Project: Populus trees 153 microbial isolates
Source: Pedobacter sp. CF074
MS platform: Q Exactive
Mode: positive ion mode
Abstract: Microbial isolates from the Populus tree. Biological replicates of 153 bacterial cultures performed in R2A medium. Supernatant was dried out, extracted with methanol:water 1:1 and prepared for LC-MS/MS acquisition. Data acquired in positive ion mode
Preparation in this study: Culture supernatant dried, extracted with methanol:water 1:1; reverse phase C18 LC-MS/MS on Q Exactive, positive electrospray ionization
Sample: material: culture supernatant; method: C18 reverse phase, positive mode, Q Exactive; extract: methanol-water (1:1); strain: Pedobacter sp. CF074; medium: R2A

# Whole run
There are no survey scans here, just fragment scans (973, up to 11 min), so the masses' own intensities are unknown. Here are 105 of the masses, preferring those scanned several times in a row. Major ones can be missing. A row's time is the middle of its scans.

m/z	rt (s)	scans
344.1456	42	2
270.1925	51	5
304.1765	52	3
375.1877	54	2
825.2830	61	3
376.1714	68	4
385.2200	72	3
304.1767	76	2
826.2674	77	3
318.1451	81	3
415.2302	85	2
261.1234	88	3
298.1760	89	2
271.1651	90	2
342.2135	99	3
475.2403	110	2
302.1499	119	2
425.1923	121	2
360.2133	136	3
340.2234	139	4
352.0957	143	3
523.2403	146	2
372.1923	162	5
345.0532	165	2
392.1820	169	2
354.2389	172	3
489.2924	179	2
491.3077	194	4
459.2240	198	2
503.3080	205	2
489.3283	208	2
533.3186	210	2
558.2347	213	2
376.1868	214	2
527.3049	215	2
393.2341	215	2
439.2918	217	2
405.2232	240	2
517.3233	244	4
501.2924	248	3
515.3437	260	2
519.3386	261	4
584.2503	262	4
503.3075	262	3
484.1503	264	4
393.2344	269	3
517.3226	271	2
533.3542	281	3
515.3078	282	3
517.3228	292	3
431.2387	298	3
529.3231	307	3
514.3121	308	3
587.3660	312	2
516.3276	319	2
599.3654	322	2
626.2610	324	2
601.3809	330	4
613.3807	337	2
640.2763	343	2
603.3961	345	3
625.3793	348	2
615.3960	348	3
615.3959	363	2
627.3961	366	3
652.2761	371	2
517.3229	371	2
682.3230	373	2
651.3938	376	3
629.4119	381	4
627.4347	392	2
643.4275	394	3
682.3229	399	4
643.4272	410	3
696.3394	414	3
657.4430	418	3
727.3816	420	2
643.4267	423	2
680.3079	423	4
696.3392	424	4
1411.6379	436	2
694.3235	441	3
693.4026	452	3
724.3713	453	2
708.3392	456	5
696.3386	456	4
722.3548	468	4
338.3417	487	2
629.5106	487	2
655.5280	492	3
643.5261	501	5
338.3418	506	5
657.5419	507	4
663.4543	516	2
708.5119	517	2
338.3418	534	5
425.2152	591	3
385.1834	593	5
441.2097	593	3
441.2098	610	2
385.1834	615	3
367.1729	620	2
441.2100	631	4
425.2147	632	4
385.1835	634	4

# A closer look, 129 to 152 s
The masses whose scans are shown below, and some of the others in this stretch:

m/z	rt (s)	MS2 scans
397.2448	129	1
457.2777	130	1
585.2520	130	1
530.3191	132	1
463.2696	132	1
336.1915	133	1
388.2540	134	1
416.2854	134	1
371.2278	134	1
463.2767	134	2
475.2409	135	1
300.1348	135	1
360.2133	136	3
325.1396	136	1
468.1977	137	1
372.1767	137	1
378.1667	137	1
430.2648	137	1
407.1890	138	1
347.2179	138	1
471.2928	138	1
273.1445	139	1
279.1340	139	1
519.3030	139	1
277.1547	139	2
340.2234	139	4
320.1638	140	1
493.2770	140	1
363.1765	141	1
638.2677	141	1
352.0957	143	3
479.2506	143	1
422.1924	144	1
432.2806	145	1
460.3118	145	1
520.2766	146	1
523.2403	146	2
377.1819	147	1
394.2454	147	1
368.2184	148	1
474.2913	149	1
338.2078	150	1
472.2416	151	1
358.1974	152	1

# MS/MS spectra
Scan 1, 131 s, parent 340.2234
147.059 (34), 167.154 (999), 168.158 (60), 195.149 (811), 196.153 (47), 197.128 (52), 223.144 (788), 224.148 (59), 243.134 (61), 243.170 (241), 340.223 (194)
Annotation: Tentative composition C17H30N3O4+. (p = 0.78).
Peak formulas, by exact mass: 340.223 C17H30N3O4+ (precursor); 243.170 C12H23N2O3+ (loss of C5H7NO); 243.134 C11H19N2O4+ (loss of C6H11N); 223.144 C12H19N2O2+; 197.128 C10H17N2O2+; 195.149 C11H19N2O+; 167.154 C10H19N2+

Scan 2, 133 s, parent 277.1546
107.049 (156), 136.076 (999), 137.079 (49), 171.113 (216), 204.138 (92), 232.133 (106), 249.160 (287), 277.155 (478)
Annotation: Formula C15H20N2O3, ion [M+H]+. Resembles Cyclo(Tyr-Leu) (C1(=O)NC(Cc2ccc(O)cc2)C(=O)NC1CC(C)C) but not peak for peak; possibly an isomer. Belongs to Organic acids and derivatives > Carboxylic acids and derivatives.
Peak formulas, by exact mass: 277.155 C15H21N2O3+ (precursor); 249.160 C14H21N2O2+ (loss of CO); 232.133 C14H18NO2+ (loss of CH3NO); 171.113 C8H15N2O2+; 136.076 C8H10NO+; 107.049 C7H7O+

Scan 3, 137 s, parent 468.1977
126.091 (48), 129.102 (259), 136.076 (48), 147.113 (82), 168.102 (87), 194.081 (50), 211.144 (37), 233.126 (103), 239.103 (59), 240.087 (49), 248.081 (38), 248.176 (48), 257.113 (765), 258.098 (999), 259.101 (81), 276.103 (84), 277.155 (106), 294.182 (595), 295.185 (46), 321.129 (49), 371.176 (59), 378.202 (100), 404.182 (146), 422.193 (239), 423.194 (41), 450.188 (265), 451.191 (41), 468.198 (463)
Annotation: Formula C21H29N3O9 ([M+H]+), rings plus double bonds: 9. No structure assigned.
Peak formulas, by exact mass: 468.198 C21H30N3O9+ (precursor); 450.188 C21H28N3O8+ (loss of H2O); 422.193 C20H28N3O7+ (loss of CH2O2); 404.182 C20H26N3O6+ (loss of CH2O2 + H2O); 378.202 C19H28N3O5+ (loss of C2H2O4); 321.129 C12H21N2O8+; 294.182 C15H24N3O3+; 277.155 C15H21N2O3+; 258.098 C11H16NO6+; 257.113 C11H17N2O5+; 248.176 C14H22N3O+; 240.087 C11H14NO5+; 239.103 C11H15N2O4+; 194.081 C10H12NO3+; 168.102 C9H14NO2+; 147.113 C6H15N2O2+; 136.076 C8H10NO+; 129.102 C6H13N2O+; 126.091 C7H12NO+

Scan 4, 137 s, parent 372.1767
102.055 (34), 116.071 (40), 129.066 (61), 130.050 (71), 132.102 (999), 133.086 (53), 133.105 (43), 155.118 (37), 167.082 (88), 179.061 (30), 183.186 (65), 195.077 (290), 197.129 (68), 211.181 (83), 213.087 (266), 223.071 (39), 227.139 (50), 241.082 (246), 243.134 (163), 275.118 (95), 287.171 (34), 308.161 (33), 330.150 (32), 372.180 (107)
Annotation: Likely formula C16H25N3O7 ([M+H]+, ion C16H26N3O7+). (p = 0.71).
Peak formulas, by exact mass: 372.180 C16H26N3O7+ (precursor); 243.134 C11H19N2O4+; 241.082 C10H13N2O5+; 227.139 C11H19N2O3+; 213.087 C9H13N2O4+; 211.181 C12H23N2O+; 197.129 C10H17N2O2+; 195.077 C9H11N2O3+; 183.186 C11H23N2+; 167.082 C8H11N2O2+; 133.086 C6H13O3+; 132.102 C6H14NO2+; 130.050 C5H8NO3+; 129.066 C5H9N2O2+; 116.071 C5H10NO2+
Structure candidates, most likely first: 5% Glu-Glu-Ile, CCC(C)C(NC(=O)C(CCC(=O)O)NC(=O)C(N)CCC(=O)O)C(=O)O as [M+H-H2O]+; 4% Glu-Glu-Leu, CC(C)CC(NC(=O)C(CCC(=O)O)NC(=O)C(N)CCC(=O)O)C(=O)O as [M+H-H2O]+; 4% CCC(C)C(NC(=O)C(CCC(=O)O)NC(=O)C1CCC(=O)N1)C(=O)O as [M+H]+ (in silico); 87% other

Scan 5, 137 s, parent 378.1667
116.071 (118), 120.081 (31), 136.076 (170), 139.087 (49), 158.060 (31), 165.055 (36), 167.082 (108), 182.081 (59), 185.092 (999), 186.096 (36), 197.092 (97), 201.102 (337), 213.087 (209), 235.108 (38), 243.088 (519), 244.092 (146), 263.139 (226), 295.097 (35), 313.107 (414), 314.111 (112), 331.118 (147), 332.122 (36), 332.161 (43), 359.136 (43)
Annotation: Likely formula C18H23N3O6 ([M+H]+, ion C18H24N3O6+). (p = 0.99).
Peak formulas, by exact mass: 332.161 C17H22N3O4+ (loss of CH2O2); 263.139 C14H19N2O3+; 213.087 C9H13N2O4+; 201.102 C12H13N2O+; 197.092 C9H13N2O3+; 185.092 C8H13N2O3+; 182.081 C9H12NO3+; 167.082 C8H11N2O2+; 139.087 C7H11N2O+; 136.076 C8H10NO+; 116.071 C5H10NO2+

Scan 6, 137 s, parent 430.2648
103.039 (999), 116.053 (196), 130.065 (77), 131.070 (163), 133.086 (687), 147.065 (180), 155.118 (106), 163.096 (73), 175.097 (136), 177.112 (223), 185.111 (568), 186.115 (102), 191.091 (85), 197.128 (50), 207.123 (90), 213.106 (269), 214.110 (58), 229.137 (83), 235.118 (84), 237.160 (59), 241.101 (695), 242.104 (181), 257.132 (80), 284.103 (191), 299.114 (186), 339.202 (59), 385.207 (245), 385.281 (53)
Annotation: Likely formula C18H36O10 ([M+NH4]+, ion C18H40NO10+). (p = 0.91).
Peak formulas, by exact mass: 385.207 C16H33O10+ (loss of C2H7N); 339.202 C15H31O8+ (loss of C3H9NO2); 235.118 C10H19O6+; 207.123 C9H19O5+; 191.091 C8H15O5+; 177.112 C8H17O4+; 175.097 C8H15O4+; 163.096 C7H15O4+; 147.065 C6H11O4+; 133.086 C6H13O3+; 131.070 C6H11O3+; 103.039 C4H7O3+

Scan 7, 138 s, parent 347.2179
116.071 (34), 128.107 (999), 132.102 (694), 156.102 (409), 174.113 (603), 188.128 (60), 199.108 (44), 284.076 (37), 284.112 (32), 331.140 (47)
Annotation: Composition C16H31N2O6+; not identified further. (p = 1.00). Likely class: Carboxylic acids and derivatives.
Peak formulas, by exact mass: 199.108 C9H15N2O3+; 188.128 C9H18NO3+; 174.113 C8H16NO3+; 156.102 C8H14NO2+; 132.102 C6H14NO2+; 128.107 C7H14NO+

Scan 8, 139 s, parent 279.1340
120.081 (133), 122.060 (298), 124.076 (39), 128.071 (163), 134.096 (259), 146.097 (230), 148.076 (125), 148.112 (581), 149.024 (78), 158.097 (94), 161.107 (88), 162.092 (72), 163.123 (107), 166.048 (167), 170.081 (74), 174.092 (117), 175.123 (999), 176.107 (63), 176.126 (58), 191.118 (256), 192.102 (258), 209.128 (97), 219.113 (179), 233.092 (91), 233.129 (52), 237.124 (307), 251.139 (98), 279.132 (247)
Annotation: Likely formula C14H18N2O4 ([M+H]+, ion C14H19N2O4+). (p = 0.82).
Peak formulas, by exact mass: 279.132 C14H19N2O4+ (precursor); 251.139 C13H19N2O3+ (loss of CO); 237.124 C12H17N2O3+ (loss of C2H2O); 233.129 C13H17N2O2+ (loss of CH2O2); 233.092 C12H13N2O3+ (loss of C2H6O); 219.113 C12H15N2O2+ (loss of C2H4O2); 209.128 C11H17N2O2+ (loss of C3H2O2); 192.102 C11H14NO2+ (loss of C3H5NO2); 191.118 C11H15N2O+ (loss of C3H4O3); 176.107 C11H14NO+; 175.123 C11H15N2+; 174.092 C11H12NO+; 170.081 C8H12NO3+; 163.123 C10H15N2+; 162.092 C10H12NO+; 161.107 C10H13N2+; 158.097 C11H12N+; 149.024 C8H5O3+; 148.112 C10H14N+; 148.076 C9H10NO+; 146.097 C10H12N+; 134.096 C9H12N+; 128.071 C6H10NO2+; 122.060 C7H8NO+; 120.081 C8H10N+

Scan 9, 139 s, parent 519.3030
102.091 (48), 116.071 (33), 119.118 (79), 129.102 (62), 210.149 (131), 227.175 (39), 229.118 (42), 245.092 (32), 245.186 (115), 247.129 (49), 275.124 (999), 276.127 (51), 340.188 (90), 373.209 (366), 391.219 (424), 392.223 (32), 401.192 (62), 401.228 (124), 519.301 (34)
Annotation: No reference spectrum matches. Ranked ion formulas (unconfirmed): C23H43N4O9+ 0.39. By mass alone: 129.102 C6H13N2O+, 119.118 C5H15N2O+.

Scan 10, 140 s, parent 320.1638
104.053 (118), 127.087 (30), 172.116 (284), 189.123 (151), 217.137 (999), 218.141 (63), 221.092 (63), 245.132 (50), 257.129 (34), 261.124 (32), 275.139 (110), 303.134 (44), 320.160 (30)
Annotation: Likely formula C13H25N3O4S ([M+H]+, ion C13H26N3O4S+). (p = 0.96). Likely class: Carboxylic acids and derivatives.
Peak formulas, by exact mass: 245.132 C11H21N2O2S+ (loss of C2H5NO2); 217.137 C10H21N2OS+; 189.123 C8H17N2O3+; 172.116 C9H18NS+; 104.053 C4H10NS+
Structure candidates for C13H25N3O4S [M+H]+, most likely first: 11% Met-Leu-Gly, CSCCC(N)C(=O)NC(CC(C)C)C(=O)NCC(=O)O; 8% Met-Ile-Gly, CCC(C)C(NC(=O)C(N)CCSC)C(=O)NCC(=O)O; 81% other

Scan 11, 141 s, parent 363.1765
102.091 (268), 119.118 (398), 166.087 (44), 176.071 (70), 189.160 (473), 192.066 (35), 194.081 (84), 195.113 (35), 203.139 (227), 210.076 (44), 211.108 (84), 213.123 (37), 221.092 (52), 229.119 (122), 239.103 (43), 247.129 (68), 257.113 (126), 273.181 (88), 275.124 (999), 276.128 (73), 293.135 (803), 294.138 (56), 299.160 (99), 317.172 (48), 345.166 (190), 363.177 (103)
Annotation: Likely formula C15H26N2O8 ([M+H]+, ion C15H27N2O8+). (p = 1.00).
Peak formulas, by exact mass: 363.177 C15H27N2O8+ (precursor); 345.166 C15H25N2O7+ (loss of H2O); 317.172 C14H25N2O6+ (loss of CH2O2); 299.160 C14H23N2O5+ (loss of CH2O2 + H2O); 293.135 C11H21N2O7+ (loss of C4H6O); 275.124 C11H19N2O6+ (loss of C4H8O2); 273.181 C13H25N2O4+ (loss of C2H2O4); 257.113 C11H17N2O5+; 247.129 C10H19N2O5+; 229.119 C10H17N2O4+; 211.108 C10H15N2O3+; 203.139 C9H19N2O3+; 194.081 C10H12NO3+; 189.160 C9H21N2O2+; 176.071 C10H10NO2+; 166.087 C9H12NO2+; 119.118 C5H15N2O+; 102.091 C5H12NO+

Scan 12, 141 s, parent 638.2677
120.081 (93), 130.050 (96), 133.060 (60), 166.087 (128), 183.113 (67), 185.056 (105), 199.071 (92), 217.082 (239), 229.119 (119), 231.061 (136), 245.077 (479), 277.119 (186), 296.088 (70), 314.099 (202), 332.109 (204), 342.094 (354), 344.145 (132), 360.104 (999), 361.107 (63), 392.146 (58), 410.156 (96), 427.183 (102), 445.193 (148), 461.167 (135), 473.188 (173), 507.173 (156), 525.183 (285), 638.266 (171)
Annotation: Likely formula C28H39N5O12 ([M+H]+, ion C28H40N5O12+). (p = 0.98). Likely class: Carboxylic acids and derivatives.
Peak formulas, by exact mass: 638.266 C28H40N5O12+ (precursor); 525.183 C22H29N4O11+; 507.173 C22H27N4O10+; 473.188 C19H29N4O10+; 445.193 C18H29N4O9+; 427.183 C18H27N4O8+; 410.156 C18H24N3O8+; 392.146 C18H22N3O7+; 360.104 C13H18N3O9+; 344.145 C14H22N3O7+; 342.094 C13H16N3O8+; 332.109 C12H18N3O8+; 314.099 C12H16N3O7+; 296.088 C12H14N3O6+; 277.119 C14H17N2O4+; 245.077 C9H13N2O6+; 231.061 C8H11N2O6+; 229.119 C10H17N2O4+; 217.082 C8H13N2O5+; 199.071 C8H11N2O4+; 185.056 C7H9N2O4+; 183.113 C9H15N2O2+; 166.087 C9H12NO2+; 133.060 C4H9N2O3+; 130.050 C5H8NO3+; 120.081 C8H10N+

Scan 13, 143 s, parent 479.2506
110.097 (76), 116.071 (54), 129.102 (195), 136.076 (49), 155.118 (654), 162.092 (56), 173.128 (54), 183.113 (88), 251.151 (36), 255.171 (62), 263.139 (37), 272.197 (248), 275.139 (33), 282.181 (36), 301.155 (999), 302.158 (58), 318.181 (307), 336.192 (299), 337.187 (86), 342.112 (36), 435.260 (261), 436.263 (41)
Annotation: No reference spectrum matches. Ranked ion formulas (unconfirmed): C23H35N4O7+ 0.21. Precursor loses CO2 to 435.260. By mass alone: 173.128 C8H17N2O2+, 155.118 C8H15N2O+, 129.102 C6H13N2O+, 116.071 C5H10NO2+, 110.097 C7H12N+.

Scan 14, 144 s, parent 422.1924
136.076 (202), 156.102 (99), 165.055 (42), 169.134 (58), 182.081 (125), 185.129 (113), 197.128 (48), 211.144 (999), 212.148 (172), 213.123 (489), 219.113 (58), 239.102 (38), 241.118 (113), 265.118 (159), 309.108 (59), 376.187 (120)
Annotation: Likely formula C20H27N3O7 ([M+H]+, ion C20H28N3O7+). (p = 0.99).
Peak formulas, by exact mass: 376.187 C19H26N3O5+ (loss of CH2O2); 309.108 C14H17N2O6+; 265.118 C13H17N2O4+; 241.118 C11H17N2O4+; 219.113 C12H15N2O2+; 213.123 C10H17N2O3+; 211.144 C11H19N2O2+; 197.128 C10H17N2O2+; 185.129 C9H17N2O2+; 182.081 C9H12NO3+; 169.134 C9H17N2O+; 165.055 C9H9O3+; 156.102 C8H14NO2+; 136.076 C8H10NO+

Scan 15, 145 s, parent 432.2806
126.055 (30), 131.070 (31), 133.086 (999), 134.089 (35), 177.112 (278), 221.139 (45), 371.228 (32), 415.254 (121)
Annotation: [M+NH4]+ of C18H38O10: Nonaethylene glycol, OCCOCCOCCOCCOCCOCCOCCOCCOCCO. (p = 0.92). Likely class: Organooxygen compounds.
Peak formulas, by exact mass: 415.254 C18H39O10+ (loss of NH3); 221.139 C10H21O5+ from *CCOCCOCCOCCOCCO; 177.112 C8H17O4+ from *CCOCCOCCOCCO; 133.086 C6H13O3+ from *CCOCCOCCO
Structure candidates for C18H38O10 [M+NH4]+, most likely first: 92% Nonaethylene glycol, OCCOCCOCCOCCOCCOCCOCCOCCOCCO; 8% other

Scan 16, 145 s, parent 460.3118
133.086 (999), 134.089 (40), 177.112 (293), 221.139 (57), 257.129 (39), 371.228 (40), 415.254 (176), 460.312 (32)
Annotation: Likely formula C20H42O10 ([M+NH4]+, ion C20H46NO10+). (p = 0.74). Likely class: Organooxygen compounds.
Peak formulas, by exact mass: 460.312 C20H46NO10+ (precursor); 415.254 C18H39O10+ (loss of C2H7N); 371.228 C16H35O9+ (loss of C4H11NO); 221.139 C10H21O5+; 177.112 C8H17O4+; 133.086 C6H13O3+

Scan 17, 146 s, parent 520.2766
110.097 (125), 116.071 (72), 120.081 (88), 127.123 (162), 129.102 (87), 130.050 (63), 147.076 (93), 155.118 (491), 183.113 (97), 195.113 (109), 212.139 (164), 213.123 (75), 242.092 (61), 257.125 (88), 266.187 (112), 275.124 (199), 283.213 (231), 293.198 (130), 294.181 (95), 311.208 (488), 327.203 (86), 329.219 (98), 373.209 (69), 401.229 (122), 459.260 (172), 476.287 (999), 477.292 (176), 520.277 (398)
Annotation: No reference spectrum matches. Ranked ion formulas (unconfirmed): C25H38N5O7+ 0.19. Precursor loses CO2 to 476.287. By mass alone: 155.118 C8H15N2O+, 147.076 C5H11N2O3+, 130.050 C5H8NO3+, 129.102 C6H13N2O+, 127.123 C7H15N2+, 120.081 C8H10N+, 116.071 C5H10NO2+, 110.097 C7H12N+.

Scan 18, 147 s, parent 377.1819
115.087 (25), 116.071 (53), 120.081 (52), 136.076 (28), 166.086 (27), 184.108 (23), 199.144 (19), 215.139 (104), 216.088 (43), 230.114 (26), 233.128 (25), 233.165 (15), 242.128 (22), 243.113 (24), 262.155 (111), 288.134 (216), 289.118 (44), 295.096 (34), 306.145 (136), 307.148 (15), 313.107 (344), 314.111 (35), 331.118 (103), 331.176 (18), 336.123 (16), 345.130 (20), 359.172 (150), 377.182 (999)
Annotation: Tentative composition C18H25N4O5+. (p = 0.56).
Peak formulas, by exact mass: 377.182 C18H25N4O5+ (precursor); 359.172 C18H23N4O4+ (loss of H2O); 331.176 C17H23N4O3+ (loss of CH2O2); 306.145 C15H20N3O4+ (loss of C3H5NO); 289.118 C15H17N2O4+ (loss of C3H8N2O); 288.134 C15H18N3O3+ (loss of C3H7NO2); 262.155 C14H20N3O2+; 243.113 C14H15N2O2+; 242.128 C14H16N3O+; 233.165 C14H21N2O+; 233.128 C13H17N2O2+; 230.114 C9H16N3O4+; 215.139 C10H19N2O3+; 199.144 C10H19N2O2+; 184.108 C8H14N3O2+; 166.086 C9H12NO2+; 136.076 C8H10NO+; 120.081 C8H10N+; 116.071 C5H10NO2+; 115.087 C5H11N2O+

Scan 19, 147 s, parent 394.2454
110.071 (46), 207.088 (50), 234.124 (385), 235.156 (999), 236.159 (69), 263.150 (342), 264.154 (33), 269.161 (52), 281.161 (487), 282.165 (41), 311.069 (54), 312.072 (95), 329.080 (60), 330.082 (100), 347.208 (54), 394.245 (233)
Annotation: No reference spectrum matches. No formula scored well.

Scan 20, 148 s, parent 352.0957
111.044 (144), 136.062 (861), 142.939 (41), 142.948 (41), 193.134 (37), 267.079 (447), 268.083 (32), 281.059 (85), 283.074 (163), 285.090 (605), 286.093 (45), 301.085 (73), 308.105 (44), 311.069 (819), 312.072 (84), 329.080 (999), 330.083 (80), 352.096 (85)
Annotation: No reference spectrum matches. No formula scored well. By mass alone: 136.062 C5H6N5+, 111.044 C6H7O2+. Often a marker: 136.062 (protonated adenine); isomers are possible.

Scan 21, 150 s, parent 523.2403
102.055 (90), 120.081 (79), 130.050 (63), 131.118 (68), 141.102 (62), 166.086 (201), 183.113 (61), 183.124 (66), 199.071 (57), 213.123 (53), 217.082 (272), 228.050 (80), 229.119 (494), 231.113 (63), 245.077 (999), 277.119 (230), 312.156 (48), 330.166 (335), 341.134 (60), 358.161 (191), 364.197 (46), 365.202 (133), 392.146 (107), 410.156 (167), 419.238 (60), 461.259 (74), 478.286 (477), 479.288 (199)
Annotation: Likely formula C24H34N4O9 ([M+H]+, ion C24H35N4O9+). (p = 0.97).
Peak formulas, by exact mass: 410.156 C18H24N3O8+; 392.146 C18H22N3O7+; 364.197 C16H30NO8+; 358.161 C15H24N3O7+; 341.134 C15H21N2O7+; 330.166 C14H24N3O6+; 312.156 C14H22N3O5+; 277.119 C14H17N2O4+; 245.077 C9H13N2O6+; 231.113 C13H15N2O2+; 229.119 C10H17N2O4+; 228.050 C9H10NO6+; 217.082 C8H13N2O5+; 213.123 C10H17N2O3+; 199.071 C8H11N2O4+; 183.124 C8H15N4O+; 183.113 C9H15N2O2+; 166.086 C9H12NO2+; 141.102 C7H13N2O+; 131.118 C6H15N2O+; 130.050 C5H8NO3+; 120.081 C8H10N+; 102.055 C4H8NO2+

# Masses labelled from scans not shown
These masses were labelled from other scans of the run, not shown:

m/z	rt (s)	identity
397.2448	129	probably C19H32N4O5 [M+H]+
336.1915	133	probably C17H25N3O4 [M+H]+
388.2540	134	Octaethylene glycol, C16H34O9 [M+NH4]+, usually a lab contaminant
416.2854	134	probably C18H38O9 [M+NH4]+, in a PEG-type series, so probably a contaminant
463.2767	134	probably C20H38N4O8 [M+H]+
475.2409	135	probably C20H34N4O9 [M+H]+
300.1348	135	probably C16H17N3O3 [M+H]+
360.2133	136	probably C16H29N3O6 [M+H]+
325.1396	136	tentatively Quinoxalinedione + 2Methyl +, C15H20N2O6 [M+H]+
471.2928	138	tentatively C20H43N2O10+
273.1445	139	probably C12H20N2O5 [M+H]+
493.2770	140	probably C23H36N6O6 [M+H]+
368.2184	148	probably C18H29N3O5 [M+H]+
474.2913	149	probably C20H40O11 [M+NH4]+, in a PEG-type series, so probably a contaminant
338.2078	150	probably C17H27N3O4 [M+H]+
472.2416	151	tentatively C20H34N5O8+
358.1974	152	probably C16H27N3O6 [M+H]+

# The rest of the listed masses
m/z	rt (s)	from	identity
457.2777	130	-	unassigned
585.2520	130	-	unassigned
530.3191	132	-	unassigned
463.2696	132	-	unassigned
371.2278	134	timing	probably [M+H]+ of the molecule that gives 388.2540 (Octaethylene glycol), usually a lab contaminant
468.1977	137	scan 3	probably C21H29N3O9 [M+H]+
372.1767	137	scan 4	probably C16H25N3O7 [M+H]+
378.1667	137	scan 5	probably C18H23N3O6 [M+H]+
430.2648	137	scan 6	probably C18H36O10 [M+NH4]+, in a PEG-type series, so probably a contaminant
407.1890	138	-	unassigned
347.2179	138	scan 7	C16H31N2O6+
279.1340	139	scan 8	probably C14H18N2O4 [M+H]+
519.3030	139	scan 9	unassigned
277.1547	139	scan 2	tentatively Cyclo(Tyr-Leu) or an isomer, C15H20N2O3 [M+H]+
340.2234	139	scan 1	tentatively C17H30N3O4+
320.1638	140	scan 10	probably C13H25N3O4S [M+H]+
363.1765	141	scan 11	probably C15H26N2O8 [M+H]+
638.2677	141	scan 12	probably C28H39N5O12 [M+H]+
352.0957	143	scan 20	unassigned
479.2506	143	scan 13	unassigned
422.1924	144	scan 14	probably C20H27N3O7 [M+H]+
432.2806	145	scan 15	Nonaethylene glycol, C18H38O10 [M+NH4]+, usually a lab contaminant
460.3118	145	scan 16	probably C20H42O10 [M+NH4]+, in a PEG-type series, so probably a contaminant
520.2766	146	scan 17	unassigned
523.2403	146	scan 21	probably C24H34N4O9 [M+H]+
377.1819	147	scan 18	tentatively C18H25N4O5+
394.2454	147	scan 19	unassigned

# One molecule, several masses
- At 134 s, 2 masses probably come from one molecule, Octaethylene glycol (C16H34O9), usually a lab contaminant: 388.2540 [M+NH4]+ and 371.2278 [M+H]+.